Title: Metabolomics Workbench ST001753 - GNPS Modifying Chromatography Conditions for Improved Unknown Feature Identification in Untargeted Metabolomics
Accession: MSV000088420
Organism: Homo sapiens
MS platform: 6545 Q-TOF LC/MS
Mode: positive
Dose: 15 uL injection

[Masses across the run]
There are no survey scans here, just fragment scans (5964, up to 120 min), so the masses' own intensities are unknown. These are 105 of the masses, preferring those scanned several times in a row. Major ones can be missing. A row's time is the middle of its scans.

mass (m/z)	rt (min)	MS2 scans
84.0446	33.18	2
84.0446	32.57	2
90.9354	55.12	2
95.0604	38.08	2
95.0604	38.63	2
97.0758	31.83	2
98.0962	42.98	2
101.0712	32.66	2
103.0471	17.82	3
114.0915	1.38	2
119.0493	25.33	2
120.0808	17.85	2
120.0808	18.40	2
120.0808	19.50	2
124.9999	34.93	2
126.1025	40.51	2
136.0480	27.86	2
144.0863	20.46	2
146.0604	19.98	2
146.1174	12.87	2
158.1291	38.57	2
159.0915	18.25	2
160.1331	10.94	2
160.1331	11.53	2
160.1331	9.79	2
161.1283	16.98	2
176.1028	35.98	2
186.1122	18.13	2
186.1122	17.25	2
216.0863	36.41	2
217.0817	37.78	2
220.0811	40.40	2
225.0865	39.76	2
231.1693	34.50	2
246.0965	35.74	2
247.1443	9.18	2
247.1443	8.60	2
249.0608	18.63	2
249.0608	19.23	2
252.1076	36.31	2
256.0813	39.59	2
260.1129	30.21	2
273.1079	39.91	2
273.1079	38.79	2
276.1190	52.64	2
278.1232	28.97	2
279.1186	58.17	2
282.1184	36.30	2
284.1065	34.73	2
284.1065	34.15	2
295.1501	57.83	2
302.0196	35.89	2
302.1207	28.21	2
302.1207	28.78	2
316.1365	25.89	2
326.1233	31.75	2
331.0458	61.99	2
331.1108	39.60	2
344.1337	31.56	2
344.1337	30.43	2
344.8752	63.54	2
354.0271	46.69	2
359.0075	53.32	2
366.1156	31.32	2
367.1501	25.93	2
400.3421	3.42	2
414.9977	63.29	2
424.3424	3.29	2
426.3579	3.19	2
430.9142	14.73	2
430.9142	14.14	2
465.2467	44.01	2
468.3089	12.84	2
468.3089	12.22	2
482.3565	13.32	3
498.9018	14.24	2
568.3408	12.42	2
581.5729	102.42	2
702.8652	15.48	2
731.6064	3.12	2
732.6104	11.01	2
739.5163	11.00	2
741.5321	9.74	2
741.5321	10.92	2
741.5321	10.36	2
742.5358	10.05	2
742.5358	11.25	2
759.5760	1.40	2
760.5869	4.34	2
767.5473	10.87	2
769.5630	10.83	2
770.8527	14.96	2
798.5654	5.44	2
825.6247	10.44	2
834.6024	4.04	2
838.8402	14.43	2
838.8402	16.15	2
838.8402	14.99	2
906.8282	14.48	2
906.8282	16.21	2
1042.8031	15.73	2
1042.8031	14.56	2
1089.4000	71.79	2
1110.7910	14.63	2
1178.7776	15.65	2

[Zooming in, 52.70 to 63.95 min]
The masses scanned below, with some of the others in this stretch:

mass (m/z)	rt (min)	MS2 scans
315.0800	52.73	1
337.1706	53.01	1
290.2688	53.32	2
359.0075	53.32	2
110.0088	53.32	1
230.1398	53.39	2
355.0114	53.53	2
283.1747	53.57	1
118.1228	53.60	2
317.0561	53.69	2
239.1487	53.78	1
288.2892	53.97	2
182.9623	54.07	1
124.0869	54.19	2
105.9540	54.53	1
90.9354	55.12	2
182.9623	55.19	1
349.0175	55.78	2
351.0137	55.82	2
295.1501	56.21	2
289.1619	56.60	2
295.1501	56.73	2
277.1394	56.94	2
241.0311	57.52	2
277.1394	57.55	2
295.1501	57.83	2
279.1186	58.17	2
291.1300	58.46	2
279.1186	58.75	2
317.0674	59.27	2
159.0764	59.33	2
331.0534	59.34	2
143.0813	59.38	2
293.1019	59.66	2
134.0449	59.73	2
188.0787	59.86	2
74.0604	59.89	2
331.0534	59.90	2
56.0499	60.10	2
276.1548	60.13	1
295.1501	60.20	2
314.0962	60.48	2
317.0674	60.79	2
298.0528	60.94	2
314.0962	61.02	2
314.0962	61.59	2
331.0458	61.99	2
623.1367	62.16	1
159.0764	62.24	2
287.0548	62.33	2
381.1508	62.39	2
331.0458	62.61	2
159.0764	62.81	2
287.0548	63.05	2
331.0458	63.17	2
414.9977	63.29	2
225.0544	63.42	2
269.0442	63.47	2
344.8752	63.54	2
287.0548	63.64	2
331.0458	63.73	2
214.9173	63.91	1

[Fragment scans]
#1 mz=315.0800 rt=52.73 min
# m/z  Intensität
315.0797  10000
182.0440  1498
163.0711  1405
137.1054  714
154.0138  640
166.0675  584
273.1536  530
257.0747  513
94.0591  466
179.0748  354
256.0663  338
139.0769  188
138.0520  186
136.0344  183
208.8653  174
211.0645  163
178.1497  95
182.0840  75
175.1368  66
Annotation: Likely EDTA, O=C(O)CN(CCN(CC(=O)O)CC(=O)O)CC(=O)O (C10H16N2O8, [M+Na]+). Confidence 0.71. Class: Carboxylic acids and derivatives.
Assigned peaks:
  315.0797 precursor
  257.0747 C8H14N2NaO6+ (loss of C2H2O2)
  182.0440 C8H8NO4+
  163.0711 C5H11N2O4+
  154.0138 C6H4NO4+
  138.0520 C5H9NNaO2+
  137.1054 C6H14N2Na+
Candidates for C10H16N2O8 [M+Na]+, with the chance of each:
  EDTA, O=C(O)CN(CCN(CC(=O)O)CC(=O)O)CC(=O)O (0.71)
  C=COON(CCN(CC(=O)O)CC(=O)O)OOC=C (0.03)
  not listed (0.26)

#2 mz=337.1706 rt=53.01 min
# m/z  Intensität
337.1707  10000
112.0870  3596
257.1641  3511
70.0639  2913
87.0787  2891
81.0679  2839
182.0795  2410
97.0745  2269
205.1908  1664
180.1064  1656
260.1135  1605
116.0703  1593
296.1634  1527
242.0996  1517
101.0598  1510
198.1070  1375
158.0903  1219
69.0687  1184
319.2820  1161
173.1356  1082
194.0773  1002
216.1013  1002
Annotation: Low-mass fragments fit 116.0703 C5H10NO2+, 101.0598 C5H9O2+.

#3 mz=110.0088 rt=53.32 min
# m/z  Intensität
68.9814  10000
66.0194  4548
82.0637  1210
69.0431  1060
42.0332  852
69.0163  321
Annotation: Ion formula probably CH4NO5+. A better scan would help confirm this. Much of the strong signal is not assigned to this ion.

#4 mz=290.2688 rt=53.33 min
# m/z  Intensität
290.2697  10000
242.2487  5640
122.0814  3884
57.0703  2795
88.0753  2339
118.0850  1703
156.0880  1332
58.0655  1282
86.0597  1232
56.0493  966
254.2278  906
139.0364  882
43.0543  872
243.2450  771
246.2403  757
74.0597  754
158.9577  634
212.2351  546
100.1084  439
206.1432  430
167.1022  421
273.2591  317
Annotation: [M+H]+ of C16H35NO3; a weak lead is N,N-bis(2-hydroxyethyl)dodecan-1-amine oxide, CCCCCCCCCCCC[N+]([O-])(CCO)CCO or something close to it. Confidence 0.52.
Assigned peaks:
  290.2697 precursor
  242.2487 C15H32NO+ (loss of CH4O2)
  122.0814 C4H12NO3+
  88.0753 C4H10NO+
  86.0597 C4H8NO+
  74.0597 C3H8NO+
  58.0655 C3H8N+
  57.0703 C4H9+
  56.0493 C3H6N+
  43.0543 C3H7+

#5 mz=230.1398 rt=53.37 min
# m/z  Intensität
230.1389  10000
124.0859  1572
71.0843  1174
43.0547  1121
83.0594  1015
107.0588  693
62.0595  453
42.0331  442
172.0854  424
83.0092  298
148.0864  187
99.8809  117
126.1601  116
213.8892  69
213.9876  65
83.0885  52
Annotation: Composition C12H16N5+; not identified further. A better scan would help confirm this. Confidence 0.92.
Assigned peaks:
  230.1389 precursor
  148.0864 C8H10N3+ (loss of C4H6N2)
  124.0859 C6H10N3+
  83.0594 C4H7N2+
  43.0547 C3H7+
  42.0331 C2H4N+

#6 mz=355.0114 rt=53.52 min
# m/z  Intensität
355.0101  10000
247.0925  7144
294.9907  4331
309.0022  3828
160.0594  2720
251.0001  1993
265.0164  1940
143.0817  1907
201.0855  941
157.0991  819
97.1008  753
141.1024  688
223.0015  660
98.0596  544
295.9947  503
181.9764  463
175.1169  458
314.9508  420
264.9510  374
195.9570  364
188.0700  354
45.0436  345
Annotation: Mass differences fit C2H4O2 to 294.9907. Low-mass fragments fit 141.1024 C7H13N2O+, 97.1008 C7H13+.

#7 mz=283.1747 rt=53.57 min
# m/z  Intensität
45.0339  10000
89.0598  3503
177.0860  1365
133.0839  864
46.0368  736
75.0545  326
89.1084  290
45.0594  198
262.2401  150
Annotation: Tentatively Hexaethylene glycol, OCCOCCOCCOCCOCCOCCO (C12H26O7, [M+H]+). Confidence 0.69. Class: Organooxygen compounds.
Assigned peaks:
  89.0598 C4H9O2+
  45.0339 C2H5O+
Candidates for C12H26O7 [M+H]+, with the chance of each:
  Hexaethylene glycol, OCCOCCOCCOCCOCCOCCO (0.69)
  not listed (0.31)

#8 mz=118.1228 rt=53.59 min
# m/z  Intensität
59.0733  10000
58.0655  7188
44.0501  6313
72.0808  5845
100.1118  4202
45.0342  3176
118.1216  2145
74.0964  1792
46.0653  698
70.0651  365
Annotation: Likely N,N-Diethylethanolamine, CCN(CC)CCO (C6H15NO, [M+H]+). Confidence 0.80. Class: Organonitrogen compounds.
Assigned peaks:
  118.1216 precursor
  100.1118 C6H14N+ (loss of H2O)
  74.0964 C4H12N+ (loss of C2H4O)
  72.0808 C4H10N+ (loss of C2H6O)
  58.0655 C3H8N+ (loss of C3H8O)
  46.0653 C2H8N+ (loss of C4H8O)
  45.0342 C2H5O+ (loss of C4H11N)
  44.0501 C2H6N+ (loss of C4H10O)
Candidates for C6H15NO [M+H]+, with the chance of each:
  N,N-Diethylethanolamine, CCN(CC)CCO (0.80)
  not listed (0.20)

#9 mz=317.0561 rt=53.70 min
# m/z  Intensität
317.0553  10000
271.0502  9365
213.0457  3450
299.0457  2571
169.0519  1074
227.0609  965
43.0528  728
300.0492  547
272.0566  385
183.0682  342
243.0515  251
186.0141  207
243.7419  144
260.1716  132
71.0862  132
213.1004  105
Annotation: Mass differences fit H2O to 299.0457, CH2O2 to 271.0502. Formula candidates: C13H14N2NaO4S+, score 0.10.

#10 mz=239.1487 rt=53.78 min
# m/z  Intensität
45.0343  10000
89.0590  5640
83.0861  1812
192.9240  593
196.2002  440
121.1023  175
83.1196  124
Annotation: Tentatively pentaethylene glycol, OCCOCCOCCOCCOCCO (C10H22O6, [M+H]+). Confidence 0.61. Class: Organooxygen compounds.
Assigned peaks:
  89.0590 C4H9O2+
  83.0861 C6H11+
  45.0343 C2H5O+
Candidates for C10H22O6 [M+H]+, with the chance of each:
  pentaethylene glycol, OCCOCCOCCOCCOCCO (0.61)
  not listed (0.39)

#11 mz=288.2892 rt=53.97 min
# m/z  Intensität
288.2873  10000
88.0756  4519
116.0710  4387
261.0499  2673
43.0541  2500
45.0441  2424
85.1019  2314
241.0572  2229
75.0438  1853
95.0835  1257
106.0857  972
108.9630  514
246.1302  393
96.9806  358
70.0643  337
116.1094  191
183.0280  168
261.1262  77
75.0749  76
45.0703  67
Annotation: Low-mass fragments fit 106.0857 C4H12NO2+, 88.0756 C4H10NO+, 85.1019 C6H13+, 75.0438 C3H7O2+, 70.0643 C4H8N+, 43.0541 C3H7+.

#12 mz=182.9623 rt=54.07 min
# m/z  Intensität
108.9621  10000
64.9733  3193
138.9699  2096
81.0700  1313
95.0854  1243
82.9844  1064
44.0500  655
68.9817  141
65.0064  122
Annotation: Reads as inorganic or metal-containing ion. Confidence 0.80.

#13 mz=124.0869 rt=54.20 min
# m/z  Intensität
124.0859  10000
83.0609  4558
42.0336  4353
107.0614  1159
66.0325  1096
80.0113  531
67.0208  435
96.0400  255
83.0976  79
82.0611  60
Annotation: Composition C6H10N3+; not identified further. A better scan would help confirm this. Confidence 0.96.
Assigned peaks:
  124.0859 precursor
  83.0609 C4H7N2+ (loss of C2H3N)
  42.0336 C2H4N+ (loss of C4H6N2)

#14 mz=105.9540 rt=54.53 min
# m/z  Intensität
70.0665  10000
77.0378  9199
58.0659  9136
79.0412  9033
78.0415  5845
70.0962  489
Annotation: Unassigned.

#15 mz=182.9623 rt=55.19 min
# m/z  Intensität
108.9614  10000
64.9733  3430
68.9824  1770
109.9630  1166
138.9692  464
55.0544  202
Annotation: Reads as inorganic or metal-containing ion. Confidence 0.80.

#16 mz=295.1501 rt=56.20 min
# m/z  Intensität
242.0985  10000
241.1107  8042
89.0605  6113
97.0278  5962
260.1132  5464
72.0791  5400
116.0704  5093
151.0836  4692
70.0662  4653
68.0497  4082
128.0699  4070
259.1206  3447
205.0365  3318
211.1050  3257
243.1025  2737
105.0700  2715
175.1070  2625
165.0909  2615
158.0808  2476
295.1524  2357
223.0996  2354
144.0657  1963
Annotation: Ion formula probably C11H23N2O7+. A better scan would help confirm this. Confidence 0.62.
Assigned peaks:
  295.1524 precursor
  260.1132 C11H18NO6+ (loss of H2O + NH3)
  175.1070 C7H15N2O3+
  165.0909 C10H13O2+
  158.0808 C7H12NO3+
  144.0657 C6H10NO3+
  128.0699 C6H10NO2+
  116.0704 C5H10NO2+
  105.0700 C8H9+
  97.0278 C5H5O2+
  89.0605 C4H9O2+
  68.0497 C4H6N+
Candidates for C11H22N2O7 [M+H]+, with the chance of each:
  NCCCC(NCC(=O)C(O)C(O)C(O)CO)C(=O)O (0.10)
  NC(CCCNCC(=O)C(O)C(O)C(O)CO)C(=O)O (in silico) (0.04)
  not listed (0.86)

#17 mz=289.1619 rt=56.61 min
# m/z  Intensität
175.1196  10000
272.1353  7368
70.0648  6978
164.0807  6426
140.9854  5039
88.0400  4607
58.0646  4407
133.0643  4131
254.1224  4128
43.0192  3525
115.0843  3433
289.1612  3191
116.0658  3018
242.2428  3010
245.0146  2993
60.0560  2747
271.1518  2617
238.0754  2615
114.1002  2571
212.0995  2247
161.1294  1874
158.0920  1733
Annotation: Ion formula probably C10H21N6O4+. Confidence 0.61.
Assigned peaks:
  289.1612 precursor
  272.1353 C10H18N5O4+ (loss of NH3)
  271.1518 C10H19N6O3+ (loss of H2O)
  175.1196 C6H15N4O2+
  164.0807 C8H10N3O+
  158.0920 C6H12N3O2+
  88.0400 C3H6NO2+
  70.0648 C4H8N+
  58.0646 C3H8N+
Candidates for C10H20N6O4 [M+H]+, with the chance of each:
  Arg-Gly-Gly, NC(N)=NCCCC(N)C(=O)NCC(=O)NCC(=O)O (0.11)
  Gly-Gly-Arg, NCC(=O)NCC(=O)NC(CCCN=C(N)N)C(=O)O (0.10)
  CC(NC(N)=O)C(=O)NC(CCCNC(=N)N)C(=O)O (in silico) (0.04)
  not listed (0.75)

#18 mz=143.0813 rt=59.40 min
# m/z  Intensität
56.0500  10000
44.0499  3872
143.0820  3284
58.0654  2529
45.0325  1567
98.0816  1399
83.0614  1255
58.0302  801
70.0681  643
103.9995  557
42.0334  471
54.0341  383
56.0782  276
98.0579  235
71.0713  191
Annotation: Likely formula C6H10N2O2 ([M+H]+, ion C6H11N2O2+). Confidence 0.74.
Assigned peaks:
  143.0820 precursor
  58.0654 C3H8N+ (loss of C3H3NO2)
  56.0500 C3H6N+ (loss of C3H5NO2)
  45.0325 C2H5O+ (loss of C4H6N2O)
  44.0499 C2H6N+ (loss of C4H5NO2)
  42.0334 C2H4N+

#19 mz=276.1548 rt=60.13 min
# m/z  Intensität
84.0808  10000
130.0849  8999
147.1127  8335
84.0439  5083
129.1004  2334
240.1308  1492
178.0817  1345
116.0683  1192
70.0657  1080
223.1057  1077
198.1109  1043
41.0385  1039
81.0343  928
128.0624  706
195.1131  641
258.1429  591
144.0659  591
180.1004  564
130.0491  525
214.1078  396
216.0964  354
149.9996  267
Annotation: [M+H]+ of C11H21N3O5; probably NC(CCCCNC(=O)CCC(N)C(=O)O)C(=O)O or a near isomer. Confidence 0.88. Class: Carboxylic acids and derivatives.
Assigned peaks:
  195.1131 C10H15N2O2+
  178.0817 C5H12N3O4+ (loss of C6H10O)
  147.1127 C6H15N2O2+
  144.0659 C6H10NO3+
  130.0491 C5H8NO3+
  84.0808 C5H10N+
  84.0439 C4H6NO+
  81.0343 C5H5O+
  70.0657 C4H8N+
  41.0385 C3H5+
Candidates for C11H21N3O5 [M+H]+, with the chance of each:
  NC(CCCCNC(=O)CCC(N)C(=O)O)C(=O)O (0.34)
  gamma-Glutamyllysine, NCCCCC(NC(=O)CCC(N)C(=O)O)C(=O)O (0.20)
  not listed (0.46)

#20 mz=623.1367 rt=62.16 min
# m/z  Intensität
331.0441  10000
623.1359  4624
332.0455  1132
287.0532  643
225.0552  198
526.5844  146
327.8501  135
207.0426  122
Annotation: Formula candidates: C29H28NaO14+, score 0.52; C26H32KO15+, score 0.17. If right, neutral C29H28O14, [M+Na]+.

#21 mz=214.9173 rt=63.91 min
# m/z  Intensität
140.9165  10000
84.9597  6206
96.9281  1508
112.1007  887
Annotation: Reads as inorganic or metal-containing ion. Confidence 0.80.

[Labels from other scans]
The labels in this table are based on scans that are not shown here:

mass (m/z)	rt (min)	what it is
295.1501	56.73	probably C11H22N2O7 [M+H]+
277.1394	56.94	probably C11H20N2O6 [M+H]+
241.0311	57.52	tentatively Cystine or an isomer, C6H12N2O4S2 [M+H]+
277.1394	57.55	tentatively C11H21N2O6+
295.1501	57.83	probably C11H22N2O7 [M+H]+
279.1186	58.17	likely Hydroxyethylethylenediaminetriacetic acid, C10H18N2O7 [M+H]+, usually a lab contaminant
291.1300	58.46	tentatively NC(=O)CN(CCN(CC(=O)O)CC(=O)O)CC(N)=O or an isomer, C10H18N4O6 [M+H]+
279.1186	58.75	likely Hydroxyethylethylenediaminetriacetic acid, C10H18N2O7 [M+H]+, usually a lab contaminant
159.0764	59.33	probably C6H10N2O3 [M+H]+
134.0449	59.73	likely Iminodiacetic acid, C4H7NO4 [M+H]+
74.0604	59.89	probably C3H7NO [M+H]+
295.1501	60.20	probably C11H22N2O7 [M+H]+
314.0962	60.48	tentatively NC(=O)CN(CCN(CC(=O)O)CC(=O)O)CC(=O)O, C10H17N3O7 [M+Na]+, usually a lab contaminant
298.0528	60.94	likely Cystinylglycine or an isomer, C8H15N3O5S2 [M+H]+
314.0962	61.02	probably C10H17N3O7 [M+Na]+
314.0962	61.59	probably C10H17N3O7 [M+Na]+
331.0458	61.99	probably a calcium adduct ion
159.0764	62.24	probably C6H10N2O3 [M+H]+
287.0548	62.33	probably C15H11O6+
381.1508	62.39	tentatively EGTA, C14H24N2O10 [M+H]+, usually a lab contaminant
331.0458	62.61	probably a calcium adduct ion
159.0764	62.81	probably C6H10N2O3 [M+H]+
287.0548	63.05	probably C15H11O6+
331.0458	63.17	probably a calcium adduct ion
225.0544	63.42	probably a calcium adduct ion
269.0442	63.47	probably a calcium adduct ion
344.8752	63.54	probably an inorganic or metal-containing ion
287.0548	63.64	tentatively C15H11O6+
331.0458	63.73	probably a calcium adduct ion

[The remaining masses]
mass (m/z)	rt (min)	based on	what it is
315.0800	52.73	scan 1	likely EDTA, C10H16N2O8 [M+Na]+, usually a lab contaminant
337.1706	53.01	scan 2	unknown
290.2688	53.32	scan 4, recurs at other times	tentatively N,N-bis(2-hydroxyethyl)dodecan-1-amine oxide or an isomer, C16H35NO3 [M+H]+, usually a lab contaminant (perhaps background, or a peak's tail)
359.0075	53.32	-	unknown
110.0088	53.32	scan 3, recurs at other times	tentatively CH4NO5+ (the spectrum may be mixed) (perhaps background, or a peak's tail)
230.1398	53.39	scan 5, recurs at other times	probably C12H16N5+ (perhaps background, or a peak's tail)
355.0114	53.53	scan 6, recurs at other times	unknown (perhaps background, or a peak's tail)
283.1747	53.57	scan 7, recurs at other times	tentatively Hexaethylene glycol, C12H26O7 [M+H]+, usually a lab contaminant (perhaps background, or a peak's tail)
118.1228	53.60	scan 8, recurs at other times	likely N,N-Diethylethanolamine, C6H15NO [M+H]+, usually a lab contaminant (perhaps background, or a peak's tail)
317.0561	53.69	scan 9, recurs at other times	unknown (perhaps background, or a peak's tail)
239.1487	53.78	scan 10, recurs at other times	tentatively pentaethylene glycol, C10H22O6 [M+H]+, usually a lab contaminant (perhaps background, or a peak's tail)
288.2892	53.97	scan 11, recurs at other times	unknown (perhaps background, or a peak's tail)
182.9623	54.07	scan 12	probably an inorganic or metal-containing ion
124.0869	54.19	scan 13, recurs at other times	probably C6H10N3+ (perhaps background, or a peak's tail)
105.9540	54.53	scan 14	unknown
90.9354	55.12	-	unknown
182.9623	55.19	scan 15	probably an inorganic or metal-containing ion
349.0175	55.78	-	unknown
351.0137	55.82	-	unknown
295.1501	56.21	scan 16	tentatively C11H23N2O7+
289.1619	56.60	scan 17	tentatively C10H21N6O4+
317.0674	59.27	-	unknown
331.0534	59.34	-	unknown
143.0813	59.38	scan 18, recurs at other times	probably C6H10N2O2 [M+H]+ (perhaps background, or a peak's tail)
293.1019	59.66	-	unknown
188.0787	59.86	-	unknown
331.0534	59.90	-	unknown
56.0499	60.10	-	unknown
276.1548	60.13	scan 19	likely NC(CCCCNC(=O)CCC(N)C(=O)O)C(=O)O or an isomer, C11H21N3O5 [M+H]+
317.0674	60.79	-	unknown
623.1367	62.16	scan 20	unknown
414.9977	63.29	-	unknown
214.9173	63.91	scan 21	probably an inorganic or metal-containing ion